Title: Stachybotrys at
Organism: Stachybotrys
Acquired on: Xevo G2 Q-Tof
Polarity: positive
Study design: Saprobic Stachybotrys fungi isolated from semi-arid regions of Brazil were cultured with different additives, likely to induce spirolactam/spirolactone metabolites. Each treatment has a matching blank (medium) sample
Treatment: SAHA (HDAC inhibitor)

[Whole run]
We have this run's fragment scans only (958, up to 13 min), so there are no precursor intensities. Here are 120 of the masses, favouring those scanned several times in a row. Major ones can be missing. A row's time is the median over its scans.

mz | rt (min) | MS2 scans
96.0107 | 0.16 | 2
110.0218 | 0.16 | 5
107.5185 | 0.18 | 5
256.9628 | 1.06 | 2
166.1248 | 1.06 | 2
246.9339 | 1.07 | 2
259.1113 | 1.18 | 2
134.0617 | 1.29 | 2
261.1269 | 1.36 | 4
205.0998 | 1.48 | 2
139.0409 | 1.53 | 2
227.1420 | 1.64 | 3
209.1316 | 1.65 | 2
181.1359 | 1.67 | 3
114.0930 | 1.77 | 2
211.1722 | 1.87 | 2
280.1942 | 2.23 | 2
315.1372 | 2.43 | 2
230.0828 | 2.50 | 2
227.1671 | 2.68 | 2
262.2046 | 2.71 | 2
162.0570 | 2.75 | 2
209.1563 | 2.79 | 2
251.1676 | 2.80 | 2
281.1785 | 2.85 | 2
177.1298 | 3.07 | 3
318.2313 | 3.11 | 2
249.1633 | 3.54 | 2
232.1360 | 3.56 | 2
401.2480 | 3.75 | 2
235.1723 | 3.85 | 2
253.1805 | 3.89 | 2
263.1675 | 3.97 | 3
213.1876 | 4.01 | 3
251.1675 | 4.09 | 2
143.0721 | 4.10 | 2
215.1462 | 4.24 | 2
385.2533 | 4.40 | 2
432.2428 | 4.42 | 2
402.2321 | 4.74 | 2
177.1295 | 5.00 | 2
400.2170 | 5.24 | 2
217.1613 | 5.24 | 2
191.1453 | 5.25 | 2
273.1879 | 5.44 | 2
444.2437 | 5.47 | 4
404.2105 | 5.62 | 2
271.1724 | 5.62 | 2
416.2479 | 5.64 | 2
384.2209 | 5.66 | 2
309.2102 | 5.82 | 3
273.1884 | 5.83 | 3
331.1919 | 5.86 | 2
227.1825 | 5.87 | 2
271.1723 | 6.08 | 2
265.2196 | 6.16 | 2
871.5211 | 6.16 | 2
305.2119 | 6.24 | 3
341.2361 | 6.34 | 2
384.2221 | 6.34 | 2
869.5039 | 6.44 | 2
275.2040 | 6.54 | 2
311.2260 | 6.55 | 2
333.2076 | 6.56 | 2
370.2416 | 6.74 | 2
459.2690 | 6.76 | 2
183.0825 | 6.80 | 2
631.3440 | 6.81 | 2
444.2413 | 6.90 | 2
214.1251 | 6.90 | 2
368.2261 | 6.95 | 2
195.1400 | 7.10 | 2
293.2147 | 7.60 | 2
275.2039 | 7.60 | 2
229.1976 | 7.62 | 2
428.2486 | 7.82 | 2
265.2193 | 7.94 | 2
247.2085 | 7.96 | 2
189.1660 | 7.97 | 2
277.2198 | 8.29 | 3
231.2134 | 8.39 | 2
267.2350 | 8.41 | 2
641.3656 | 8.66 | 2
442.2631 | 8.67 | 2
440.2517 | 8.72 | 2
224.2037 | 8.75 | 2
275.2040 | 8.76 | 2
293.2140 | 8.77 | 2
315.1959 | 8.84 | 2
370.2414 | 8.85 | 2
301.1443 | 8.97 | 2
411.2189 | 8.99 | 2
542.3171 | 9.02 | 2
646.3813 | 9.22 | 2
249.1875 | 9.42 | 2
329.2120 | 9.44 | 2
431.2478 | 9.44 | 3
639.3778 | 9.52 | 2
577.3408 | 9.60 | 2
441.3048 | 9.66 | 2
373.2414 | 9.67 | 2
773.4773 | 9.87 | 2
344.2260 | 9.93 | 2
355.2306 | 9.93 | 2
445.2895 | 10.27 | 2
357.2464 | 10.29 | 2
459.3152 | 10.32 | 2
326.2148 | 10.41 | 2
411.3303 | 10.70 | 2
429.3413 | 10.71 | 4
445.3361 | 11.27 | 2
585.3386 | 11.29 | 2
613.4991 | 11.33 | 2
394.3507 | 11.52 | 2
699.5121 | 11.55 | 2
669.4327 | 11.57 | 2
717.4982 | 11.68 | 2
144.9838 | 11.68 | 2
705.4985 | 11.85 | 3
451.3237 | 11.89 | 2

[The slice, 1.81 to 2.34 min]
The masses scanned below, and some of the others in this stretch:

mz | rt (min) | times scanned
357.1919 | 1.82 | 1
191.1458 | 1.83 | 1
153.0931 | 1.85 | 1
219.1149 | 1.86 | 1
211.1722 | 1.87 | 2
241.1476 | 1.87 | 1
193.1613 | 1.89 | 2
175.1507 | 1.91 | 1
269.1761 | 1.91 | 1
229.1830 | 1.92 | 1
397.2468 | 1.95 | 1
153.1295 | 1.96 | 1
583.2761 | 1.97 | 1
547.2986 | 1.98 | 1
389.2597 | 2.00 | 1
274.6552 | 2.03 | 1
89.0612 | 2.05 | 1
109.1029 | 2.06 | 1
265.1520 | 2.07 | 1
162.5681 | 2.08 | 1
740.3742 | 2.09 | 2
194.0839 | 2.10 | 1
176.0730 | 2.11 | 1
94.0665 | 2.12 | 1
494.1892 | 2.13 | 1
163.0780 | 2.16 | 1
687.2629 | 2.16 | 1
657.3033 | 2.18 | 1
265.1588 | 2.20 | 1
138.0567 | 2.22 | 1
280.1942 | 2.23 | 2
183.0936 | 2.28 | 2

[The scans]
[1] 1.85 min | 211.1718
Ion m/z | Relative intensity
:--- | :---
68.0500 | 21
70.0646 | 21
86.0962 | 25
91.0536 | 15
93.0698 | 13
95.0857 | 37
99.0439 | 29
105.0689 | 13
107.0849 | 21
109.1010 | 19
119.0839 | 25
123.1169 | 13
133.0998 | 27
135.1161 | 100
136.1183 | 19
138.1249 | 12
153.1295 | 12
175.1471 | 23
No confident formula. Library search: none.

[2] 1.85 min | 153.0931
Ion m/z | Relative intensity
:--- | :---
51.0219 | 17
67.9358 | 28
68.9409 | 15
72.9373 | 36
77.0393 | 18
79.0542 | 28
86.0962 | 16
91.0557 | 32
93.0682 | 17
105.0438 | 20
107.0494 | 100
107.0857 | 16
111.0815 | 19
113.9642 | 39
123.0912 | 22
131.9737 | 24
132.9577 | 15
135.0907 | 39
Mass differences fit C2H2O to 111.0815, CH2O2 to 107.0857, C2H6O to 107.0494. Small ions: 107.0857 C8H11+, 107.0494 C7H7O+, 77.0393 C6H5+. No confident formula. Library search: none.

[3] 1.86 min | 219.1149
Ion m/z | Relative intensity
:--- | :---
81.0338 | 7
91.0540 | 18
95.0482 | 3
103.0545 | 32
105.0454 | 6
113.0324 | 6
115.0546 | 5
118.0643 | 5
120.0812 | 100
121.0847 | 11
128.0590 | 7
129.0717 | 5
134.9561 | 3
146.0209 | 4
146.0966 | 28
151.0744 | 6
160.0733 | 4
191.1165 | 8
Likely formula C12H14N2O2 ([M+H]+, ion C12H15N2O2+). Confidence 0.95. Likely class: Carboxylic acids and derivatives.
Fragment ions: m/z 81.0338 C5H5O+ | m/z 91.0540 C7H7+ | m/z 103.0545 C8H7+ | m/z 105.0454 C6H5N2+ | m/z 115.0546 C9H7+ | m/z 118.0643 C8H8N+ | m/z 120.0812 C8H10N+ (loss of C4H5NO2) | m/z 146.0966 C10H12N+ (loss of C2H3NO2) | m/z 151.0744 C9H11O2+ (loss of C3H4N2) | m/z 191.1165 C11H15N2O+ (loss of CO)
Candidates for C12H14N2O2 [M+H]+, with the chance of each: Cyclo(L-Phe-Ala), CC1NC(=O)C(Cc2ccccc2)NC1=O: 45% | none of these: 55%

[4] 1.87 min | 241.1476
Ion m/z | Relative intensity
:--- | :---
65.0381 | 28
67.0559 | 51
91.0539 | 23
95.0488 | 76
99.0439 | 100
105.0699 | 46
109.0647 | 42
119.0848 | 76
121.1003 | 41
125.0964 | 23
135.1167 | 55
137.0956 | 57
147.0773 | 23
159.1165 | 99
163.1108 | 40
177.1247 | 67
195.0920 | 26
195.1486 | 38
Small ions: 135.1167 C10H15+, 119.0848 C9H11+, 105.0699 C8H9+, 91.0539 C7H7+, 65.0381 C5H5+. Often a marker: 91.0539 (benzyl or tropylium); isomers are possible. No confident formula. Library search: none.

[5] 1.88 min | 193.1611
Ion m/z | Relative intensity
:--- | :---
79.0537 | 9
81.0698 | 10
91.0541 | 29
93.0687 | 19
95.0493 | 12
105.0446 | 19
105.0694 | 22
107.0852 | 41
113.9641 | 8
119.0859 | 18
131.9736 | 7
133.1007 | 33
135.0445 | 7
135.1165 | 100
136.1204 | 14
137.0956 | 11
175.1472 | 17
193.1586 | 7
The ion is C13H21O+. Confidence 0.99.
Fragment ions: m/z 79.0537 C6H7+ | m/z 81.0698 C6H9+ | m/z 91.0541 C7H7+ | m/z 93.0687 C7H9+ | m/z 95.0493 C6H7O+ (loss of C7H14) | m/z 105.0694 C8H9+ (loss of C5H12O) | m/z 107.0852 C8H11+ (loss of C5H10O) | m/z 119.0859 C9H11+ (loss of C4H10O) | m/z 135.1165 C10H15+ (loss of C3H6O) | m/z 137.0956 C9H13O+ (loss of C4H8) | m/z 175.1472 C13H19+ (loss of H2O) | m/z 193.1586 C13H21O+ precursor

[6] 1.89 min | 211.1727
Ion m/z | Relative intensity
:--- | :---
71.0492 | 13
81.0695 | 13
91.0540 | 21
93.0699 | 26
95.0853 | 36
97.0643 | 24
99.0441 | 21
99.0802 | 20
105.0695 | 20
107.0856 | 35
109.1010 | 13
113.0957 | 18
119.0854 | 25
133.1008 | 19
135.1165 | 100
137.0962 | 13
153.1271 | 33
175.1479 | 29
Likely formula C13H22O2 ([M+H]+, ion C13H23O2+). Confidence 0.96.
Fragment ions: m/z 71.0492 C4H7O+ | m/z 81.0695 C6H9+ | m/z 91.0540 C7H7+ | m/z 93.0699 C7H9+ | m/z 95.0853 C7H11+ | m/z 97.0643 C6H9O+ | m/z 99.0441 C5H7O2+ | m/z 99.0802 C6H11O+ | m/z 105.0695 C8H9+ | m/z 107.0856 C8H11+ | m/z 109.1010 C8H13+ | m/z 113.0957 C7H13O+ (loss of C6H10O) | m/z 135.1165 C10H15+ (loss of C3H8O2) | m/z 137.0962 C9H13O+ (loss of C4H10O) | m/z 153.1271 C10H17O+ (loss of C3H6O) | m/z 175.1479 C13H19+ (loss of 2 H2O)

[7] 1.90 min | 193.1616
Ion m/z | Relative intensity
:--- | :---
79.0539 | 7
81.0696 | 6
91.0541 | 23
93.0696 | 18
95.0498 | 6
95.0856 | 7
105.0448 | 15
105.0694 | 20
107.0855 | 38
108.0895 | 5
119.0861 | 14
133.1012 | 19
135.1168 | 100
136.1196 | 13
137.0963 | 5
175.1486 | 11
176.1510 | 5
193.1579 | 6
Comes out with scan 6, and together they fit one molecule, C13H22O2, as [M+H]+ there and [M+H-H2O]+ here. So this ion is probably C13H21O+.
Fragment ions: m/z 79.0539 C6H7+ | m/z 81.0696 C6H9+ | m/z 91.0541 C7H7+ | m/z 93.0696 C7H9+ | m/z 95.0498 C6H7O+ (loss of C7H14) | m/z 95.0856 C7H11+ (loss of C6H10O) | m/z 105.0694 C8H9+ (loss of C5H12O) | m/z 107.0855 C8H11+ (loss of C5H10O) | m/z 119.0861 C9H11+ (loss of C4H10O) | m/z 135.1168 C10H15+ (loss of C3H6O) | m/z 137.0963 C9H13O+ (loss of C4H8) | m/z 175.1486 C13H19+ (loss of H2O) | m/z 193.1579 C13H21O+ precursor

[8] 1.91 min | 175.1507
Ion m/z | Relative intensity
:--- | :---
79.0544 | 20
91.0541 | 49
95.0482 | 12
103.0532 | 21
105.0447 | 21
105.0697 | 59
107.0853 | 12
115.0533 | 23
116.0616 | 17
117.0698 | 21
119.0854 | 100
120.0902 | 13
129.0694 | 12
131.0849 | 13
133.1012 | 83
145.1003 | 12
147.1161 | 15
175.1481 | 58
Elutes with scan 6, and the two masses fit one molecule, C13H22O2, as [M+H]+ there and [M+H-2H2O]+ here. The ion is then C13H19+.
Fragment ions: m/z 79.0544 C6H7+ (loss of C7H12) | m/z 91.0541 C7H7+ (loss of C6H12) | m/z 103.0532 C8H7+ (loss of C5H12) | m/z 105.0697 C8H9+ (loss of C5H10) | m/z 107.0853 C8H11+ (loss of C5H8) | m/z 117.0698 C9H9+ (loss of C4H10) | m/z 119.0854 C9H11+ (loss of C4H8) | m/z 131.0849 C10H11+ (loss of C3H8) | m/z 145.1003 C11H13+ (loss of C2H6) | m/z 147.1161 C11H15+ (loss of C2H4) | m/z 175.1481 C13H19+ precursor

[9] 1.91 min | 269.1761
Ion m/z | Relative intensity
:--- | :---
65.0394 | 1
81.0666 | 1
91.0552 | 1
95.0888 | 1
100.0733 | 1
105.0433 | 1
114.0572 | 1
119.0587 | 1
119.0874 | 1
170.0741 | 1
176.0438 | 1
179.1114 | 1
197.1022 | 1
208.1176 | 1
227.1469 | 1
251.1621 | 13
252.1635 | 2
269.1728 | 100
Tentative composition C15H25O4+. The call may need more than this one scan. Confidence 0.55.
Fragment ions: m/z 65.0394 C5H5+ | m/z 251.1621 C15H23O3+ (loss of H2O) | m/z 269.1728 C15H25O4+ precursor

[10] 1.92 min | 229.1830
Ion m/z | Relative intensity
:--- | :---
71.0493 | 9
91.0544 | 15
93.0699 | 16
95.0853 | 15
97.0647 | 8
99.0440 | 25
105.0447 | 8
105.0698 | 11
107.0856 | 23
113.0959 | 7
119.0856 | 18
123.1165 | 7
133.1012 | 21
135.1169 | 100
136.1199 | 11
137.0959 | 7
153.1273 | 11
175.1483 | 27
Likely formula C13H24O3 ([M+H]+, ion C13H25O3+). Confidence 0.90.
Fragment ions: m/z 71.0493 C4H7O+ | m/z 91.0544 C7H7+ | m/z 93.0699 C7H9+ | m/z 95.0853 C7H11+ | m/z 97.0647 C6H9O+ | m/z 99.0440 C5H7O2+ | m/z 105.0698 C8H9+ | m/z 107.0856 C8H11+ | m/z 113.0959 C7H13O+ | m/z 119.0856 C9H11+ | m/z 123.1165 C9H15+ | m/z 135.1169 C10H15+ | m/z 153.1273 C10H17O+ (loss of C3H8O2) | m/z 175.1483 C13H19+ (loss of 3 H2O)

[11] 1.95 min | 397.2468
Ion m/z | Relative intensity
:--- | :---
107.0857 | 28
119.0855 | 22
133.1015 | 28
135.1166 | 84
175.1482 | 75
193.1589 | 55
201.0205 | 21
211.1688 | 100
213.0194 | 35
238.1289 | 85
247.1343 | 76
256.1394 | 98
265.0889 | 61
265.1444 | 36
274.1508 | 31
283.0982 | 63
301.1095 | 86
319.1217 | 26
Small ions: 135.1166 C10H15+, 119.0855 C9H11+, 107.0857 C8H11+. No confident formula. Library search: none.

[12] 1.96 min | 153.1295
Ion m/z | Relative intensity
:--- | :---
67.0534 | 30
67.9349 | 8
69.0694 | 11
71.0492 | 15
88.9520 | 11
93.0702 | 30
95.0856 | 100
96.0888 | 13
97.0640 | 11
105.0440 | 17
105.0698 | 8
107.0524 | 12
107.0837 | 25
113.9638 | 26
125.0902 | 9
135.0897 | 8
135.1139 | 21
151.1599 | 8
The ion is C10H17O+. Confidence 1.00.
Fragment ions: m/z 67.0534 C5H7+ (loss of C5H10O) | m/z 69.0694 C5H9+ (loss of C5H8O) | m/z 71.0492 C4H7O+ (loss of C6H10) | m/z 93.0702 C7H9+ (loss of C3H8O) | m/z 95.0856 C7H11+ (loss of C3H6O) | m/z 97.0640 C6H9O+ (loss of C4H8) | m/z 105.0698 C8H9+
Candidates for C10H16O [M+H]+, with the chance of each: Fenchone, CC12CCC(C1)C(C)(C)C2=O: 7% | dihydrocarvone, C=C(C)C1CCC(C)C(=O)C1: 6% | none of these: 87%

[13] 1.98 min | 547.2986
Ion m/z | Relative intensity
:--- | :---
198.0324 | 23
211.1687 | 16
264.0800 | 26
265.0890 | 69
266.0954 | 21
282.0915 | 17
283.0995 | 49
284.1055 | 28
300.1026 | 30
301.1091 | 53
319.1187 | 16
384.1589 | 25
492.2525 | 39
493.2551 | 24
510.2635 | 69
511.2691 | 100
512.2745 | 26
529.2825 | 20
Mass differences fit H2O to 529.2825, 2 H2O to 511.2691. No confident formula. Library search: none.

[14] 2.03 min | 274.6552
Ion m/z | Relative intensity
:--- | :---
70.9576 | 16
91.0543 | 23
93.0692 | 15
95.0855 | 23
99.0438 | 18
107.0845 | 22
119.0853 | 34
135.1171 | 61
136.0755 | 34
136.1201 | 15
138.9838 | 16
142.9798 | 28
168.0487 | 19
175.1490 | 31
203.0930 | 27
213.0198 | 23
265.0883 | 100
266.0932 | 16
No confident formula. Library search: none.

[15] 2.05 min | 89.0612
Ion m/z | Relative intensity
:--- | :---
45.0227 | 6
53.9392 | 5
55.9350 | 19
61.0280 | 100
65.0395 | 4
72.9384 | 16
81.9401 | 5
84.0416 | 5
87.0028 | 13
Tentative composition C4H9O2+. The call may need more than this one scan. Confidence 0.73.
Fragment ions: m/z 61.0280 C2H5O2+ (loss of C2H4)
Candidates for C4H8O2 [M+H]+, with the chance of each: Ethyl acetate, CCOC(C)=O: 26% | 2-methyloxetan-2-ol, CC1(O)CCO1: 3% | 2-methoxy-3-methyloxirane, COC1OC1C: 3% | none of these: 68%

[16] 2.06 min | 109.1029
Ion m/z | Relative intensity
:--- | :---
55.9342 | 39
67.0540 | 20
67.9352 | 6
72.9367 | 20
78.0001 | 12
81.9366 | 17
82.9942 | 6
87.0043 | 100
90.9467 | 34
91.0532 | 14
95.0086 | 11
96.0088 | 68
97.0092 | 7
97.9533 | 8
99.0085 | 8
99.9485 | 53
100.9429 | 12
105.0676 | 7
Tentative composition C8H13+. The call may need more than this one scan. Some main peaks are unassigned, so the spectrum may be mixed.

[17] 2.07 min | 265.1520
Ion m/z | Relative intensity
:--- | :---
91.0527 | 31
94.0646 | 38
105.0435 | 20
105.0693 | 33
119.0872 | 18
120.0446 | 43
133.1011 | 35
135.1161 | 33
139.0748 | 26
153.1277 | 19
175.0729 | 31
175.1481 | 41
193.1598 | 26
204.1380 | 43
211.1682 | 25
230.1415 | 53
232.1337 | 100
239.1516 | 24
Small ions: 153.1277 C10H17O+, 135.1161 C10H15+, 94.0646 C6H8N+. No confident formula. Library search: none.

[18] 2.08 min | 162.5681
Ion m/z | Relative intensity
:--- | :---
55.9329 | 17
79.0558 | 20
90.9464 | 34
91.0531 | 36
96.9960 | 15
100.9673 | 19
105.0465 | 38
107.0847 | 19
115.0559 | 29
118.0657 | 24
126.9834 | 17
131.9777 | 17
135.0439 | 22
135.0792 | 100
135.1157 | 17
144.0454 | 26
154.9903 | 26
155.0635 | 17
No confident formula. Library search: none.

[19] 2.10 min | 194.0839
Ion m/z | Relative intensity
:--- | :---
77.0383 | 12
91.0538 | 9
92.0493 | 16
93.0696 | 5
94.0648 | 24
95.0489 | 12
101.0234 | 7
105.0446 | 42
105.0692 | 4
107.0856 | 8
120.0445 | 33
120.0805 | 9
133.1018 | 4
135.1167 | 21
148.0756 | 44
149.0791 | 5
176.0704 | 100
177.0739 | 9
Likely formula C10H11NO3 ([M+H]+, ion C10H12NO3+). Confidence 0.98.
Fragment ions: m/z 77.0383 C6H5+ | m/z 91.0538 C7H7+ | m/z 92.0493 C6H6N+ | m/z 93.0696 C7H9+ | m/z 94.0648 C6H8N+ | m/z 95.0489 C6H7O+ (loss of C4H5NO2) | m/z 101.0234 C4H5O3+ (loss of C6H7N) | m/z 105.0692 C8H9+ (loss of C2H3NO3) | m/z 107.0856 C8H11+ (loss of C2HNO3) | m/z 120.0445 C7H6NO+ (loss of C3H6O2) | m/z 120.0805 C8H10N+ (loss of C2H2O3) | m/z 148.0756 C9H10NO+ (loss of CH2O2) | m/z 176.0704 C10H10NO2+ (loss of H2O)
Candidates for C10H11NO3 [M+H]+, with the chance of each: 4-Anilino-4-oxobutanoic acid, O=C(O)CCC(=O)Nc1ccccc1: 39% | none of these: 61%

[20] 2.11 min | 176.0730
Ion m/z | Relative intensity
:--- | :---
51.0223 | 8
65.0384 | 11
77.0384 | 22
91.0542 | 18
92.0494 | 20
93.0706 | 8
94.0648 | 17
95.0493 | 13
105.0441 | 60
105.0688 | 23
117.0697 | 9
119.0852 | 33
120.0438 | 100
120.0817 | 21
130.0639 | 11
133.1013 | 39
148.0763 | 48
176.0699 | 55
Appears at about the same time as scan 19, and together they fit one molecule, C10H11NO3, as [M+H]+ there and [M+H-H2O]+ here. Tentatively 4-Anilino-4-oxobutanoic acid, O=C(O)CCC(=O)Nc1ccccc1 (C10H11NO3, [M+H-H2O]+). Confidence 0.67.
Fragment ions: m/z 51.0223 C4H3+ | m/z 65.0384 C5H5+ | m/z 77.0384 C6H5+ (loss of C4H5NO2) | m/z 91.0542 C7H7+ (loss of C3H3NO2) | m/z 92.0494 C6H6N+ (loss of C4H4O2) | m/z 93.0706 C7H9+ (loss of C3HNO2) | m/z 94.0648 C6H8N+ (loss of C4H2O2) | m/z 95.0493 C6H7O+ (loss of C4H3NO) | m/z 105.0688 C8H9+ (loss of C2HNO2) | m/z 117.0697 C9H9+ (loss of CHNO2) | m/z 120.0438 C7H6NO+ (loss of C3H4O) | m/z 130.0639 C9H8N+ (loss of CH2O2) | m/z 148.0763 C9H10NO+ (loss of CO) | m/z 176.0699 C10H10NO2+ precursor
Candidates, with the chance of each: 4-Anilino-4-oxobutanoic acid, O=C(O)CCC(=O)Nc1ccccc1 as [M+H-H2O]+: 67% | 1-phenylpyrrolidine-2,5-dione, O=C1CCC(=O)N1c1ccccc1 as [M+H]+: 8% | none of these: 25%

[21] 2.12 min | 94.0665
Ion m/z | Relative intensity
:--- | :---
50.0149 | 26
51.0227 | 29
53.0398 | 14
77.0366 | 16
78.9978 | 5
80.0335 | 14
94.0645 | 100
Tentative composition C6H8N+. Possibly formed in the source. Confidence 0.79.
Fragment ions: m/z 50.0149 C4H2+• | m/z 51.0227 C4H3+ (loss of C2H5N) | m/z 94.0645 C6H8N+ precursor

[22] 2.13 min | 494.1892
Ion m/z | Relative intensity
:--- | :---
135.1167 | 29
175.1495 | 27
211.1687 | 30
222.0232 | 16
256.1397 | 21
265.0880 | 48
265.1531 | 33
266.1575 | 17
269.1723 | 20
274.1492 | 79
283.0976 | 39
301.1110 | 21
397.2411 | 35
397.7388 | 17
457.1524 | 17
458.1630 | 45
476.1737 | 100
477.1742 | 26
Mass differences fit H2O to 476.1737, 2 H2O to 458.1630. Small ions: 135.1167 C10H15+. No confident formula. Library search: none.

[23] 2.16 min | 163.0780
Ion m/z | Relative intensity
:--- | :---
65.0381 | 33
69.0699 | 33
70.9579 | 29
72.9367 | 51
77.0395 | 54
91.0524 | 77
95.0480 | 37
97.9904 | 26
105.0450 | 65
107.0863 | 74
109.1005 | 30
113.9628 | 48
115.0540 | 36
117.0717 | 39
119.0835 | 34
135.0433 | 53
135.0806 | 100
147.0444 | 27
Mass differences fit CO to 135.0806, CH2O2 to 117.0717. Small ions: 107.0863 C8H11+, 77.0395 C6H5+, 69.0699 C5H9+. No confident formula. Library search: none.

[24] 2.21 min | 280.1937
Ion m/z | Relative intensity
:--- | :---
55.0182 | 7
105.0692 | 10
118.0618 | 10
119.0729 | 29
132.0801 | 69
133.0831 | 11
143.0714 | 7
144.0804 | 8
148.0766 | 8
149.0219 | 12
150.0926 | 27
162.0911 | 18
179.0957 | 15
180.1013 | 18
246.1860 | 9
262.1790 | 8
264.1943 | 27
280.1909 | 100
Likely formula C16H25NO3 ([M+H]+, ion C16H26NO3+). Confidence 0.85.
Fragment ions: m/z 55.0182 C3H3O+ | m/z 105.0692 C8H9+ | m/z 119.0729 C8H9N+• | m/z 132.0801 C9H10N+ | m/z 144.0804 C10H10N+ | m/z 162.0911 C10H12NO+ | m/z 180.1013 C10H14NO2+ | m/z 262.1790 C16H24NO2+ (loss of H2O) | m/z 280.1909 C16H26NO3+ precursor

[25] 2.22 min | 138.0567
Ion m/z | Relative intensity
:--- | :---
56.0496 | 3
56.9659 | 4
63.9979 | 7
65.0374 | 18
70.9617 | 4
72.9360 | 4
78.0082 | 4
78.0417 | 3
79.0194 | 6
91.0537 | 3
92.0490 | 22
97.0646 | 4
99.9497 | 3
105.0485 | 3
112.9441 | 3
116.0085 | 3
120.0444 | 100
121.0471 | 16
Tentative composition C7H8NO2+. This ion alone may not settle the call. Confidence 0.72.
Fragment ions: m/z 65.0374 C5H5+ (loss of C2H3NO2) | m/z 92.0490 C6H6N+ (loss of CH2O2) | m/z 120.0444 C7H6NO+ (loss of H2O)

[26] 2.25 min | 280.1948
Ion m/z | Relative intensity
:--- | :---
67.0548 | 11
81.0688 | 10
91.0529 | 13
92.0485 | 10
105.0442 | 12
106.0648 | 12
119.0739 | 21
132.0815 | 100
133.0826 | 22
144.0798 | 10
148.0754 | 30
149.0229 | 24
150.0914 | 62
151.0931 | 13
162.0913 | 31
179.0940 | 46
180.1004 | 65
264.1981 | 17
Tentative composition C16H26NO3+. Confidence 0.59.
Fragment ions: m/z 67.0548 C5H7+ | m/z 81.0688 C6H9+ | m/z 91.0529 C7H7+ | m/z 92.0485 C6H6N+ | m/z 106.0648 C7H8N+ | m/z 132.0815 C9H10N+ | m/z 144.0798 C10H10N+ | m/z 148.0754 C9H10NO+ | m/z 149.0229 C8H5O3+ | m/z 150.0914 C9H12NO+ | m/z 162.0913 C10H12NO+ | m/z 179.0940 C10H13NO2+• | m/z 180.1004 C10H14NO2+

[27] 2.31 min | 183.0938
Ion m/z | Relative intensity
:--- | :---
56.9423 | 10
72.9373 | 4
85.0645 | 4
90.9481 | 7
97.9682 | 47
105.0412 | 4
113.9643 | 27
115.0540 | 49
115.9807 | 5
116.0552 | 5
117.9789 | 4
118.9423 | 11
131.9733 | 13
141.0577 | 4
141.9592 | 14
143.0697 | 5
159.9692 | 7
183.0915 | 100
Tentatively Harman, Cc1nccc2c1[nH]c1ccccc12 or a related isomer (C12H10N2, [M+H]+).

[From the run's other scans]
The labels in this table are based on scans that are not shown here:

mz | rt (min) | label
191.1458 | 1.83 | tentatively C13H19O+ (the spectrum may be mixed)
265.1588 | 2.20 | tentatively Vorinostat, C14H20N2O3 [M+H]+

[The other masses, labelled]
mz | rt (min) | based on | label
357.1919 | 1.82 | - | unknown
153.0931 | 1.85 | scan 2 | unknown
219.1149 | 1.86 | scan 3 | probably C12H14N2O2 [M+H]+
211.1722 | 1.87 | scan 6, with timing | probably [M+H-H2O]+ of the molecule that gives 229.1830 (C13H24O3)
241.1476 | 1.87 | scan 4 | unknown
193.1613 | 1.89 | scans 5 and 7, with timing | probably [M+H-2H2O]+ of the molecule that gives 229.1830 (C13H24O3)
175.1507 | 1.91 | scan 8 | C13H19+
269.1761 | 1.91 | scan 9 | tentatively C15H25O4+
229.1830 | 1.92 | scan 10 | probably C13H24O3 [M+H]+
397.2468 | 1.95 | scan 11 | unknown
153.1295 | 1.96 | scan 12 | C10H17O+
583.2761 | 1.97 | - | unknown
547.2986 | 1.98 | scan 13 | unknown
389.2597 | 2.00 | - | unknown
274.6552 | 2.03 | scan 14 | unknown
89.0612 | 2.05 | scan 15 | tentatively C4H9O2+
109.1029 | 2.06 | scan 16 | tentatively C8H13+ (the spectrum may be mixed)
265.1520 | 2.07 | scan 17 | unknown
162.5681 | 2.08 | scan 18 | unknown
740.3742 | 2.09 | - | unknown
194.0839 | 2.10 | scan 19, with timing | probably [M+H]+ of the molecule that gives 176.0730 (tentatively 4-Anilino-4-oxobutanoic acid)
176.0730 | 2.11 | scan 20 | tentatively 4-Anilino-4-oxobutanoic acid, C10H11NO3 [M+H-H2O]+
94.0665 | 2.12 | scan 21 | tentatively C6H8N+
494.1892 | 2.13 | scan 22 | unknown
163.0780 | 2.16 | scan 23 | unknown
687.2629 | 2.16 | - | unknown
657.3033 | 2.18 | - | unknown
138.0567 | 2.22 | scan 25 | tentatively C7H8NO2+
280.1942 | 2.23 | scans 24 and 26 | probably C16H25NO3 [M+H]+
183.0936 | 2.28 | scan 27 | tentatively Harman or an isomer, C12H10N2 [M+H]+

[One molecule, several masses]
- At 1.92 min, 3 masses probably come from one molecule, C13H24O3: 229.1830 [M+H]+, 211.1722 [M+H-H2O]+ and 193.1613 [M+H-2H2O]+.
- At 2.11 min, 2 masses probably come from one molecule, tentatively 4-Anilino-4-oxobutanoic acid (C10H11NO3): 176.0730 [M+H-H2O]+ and 194.0839 [M+H]+.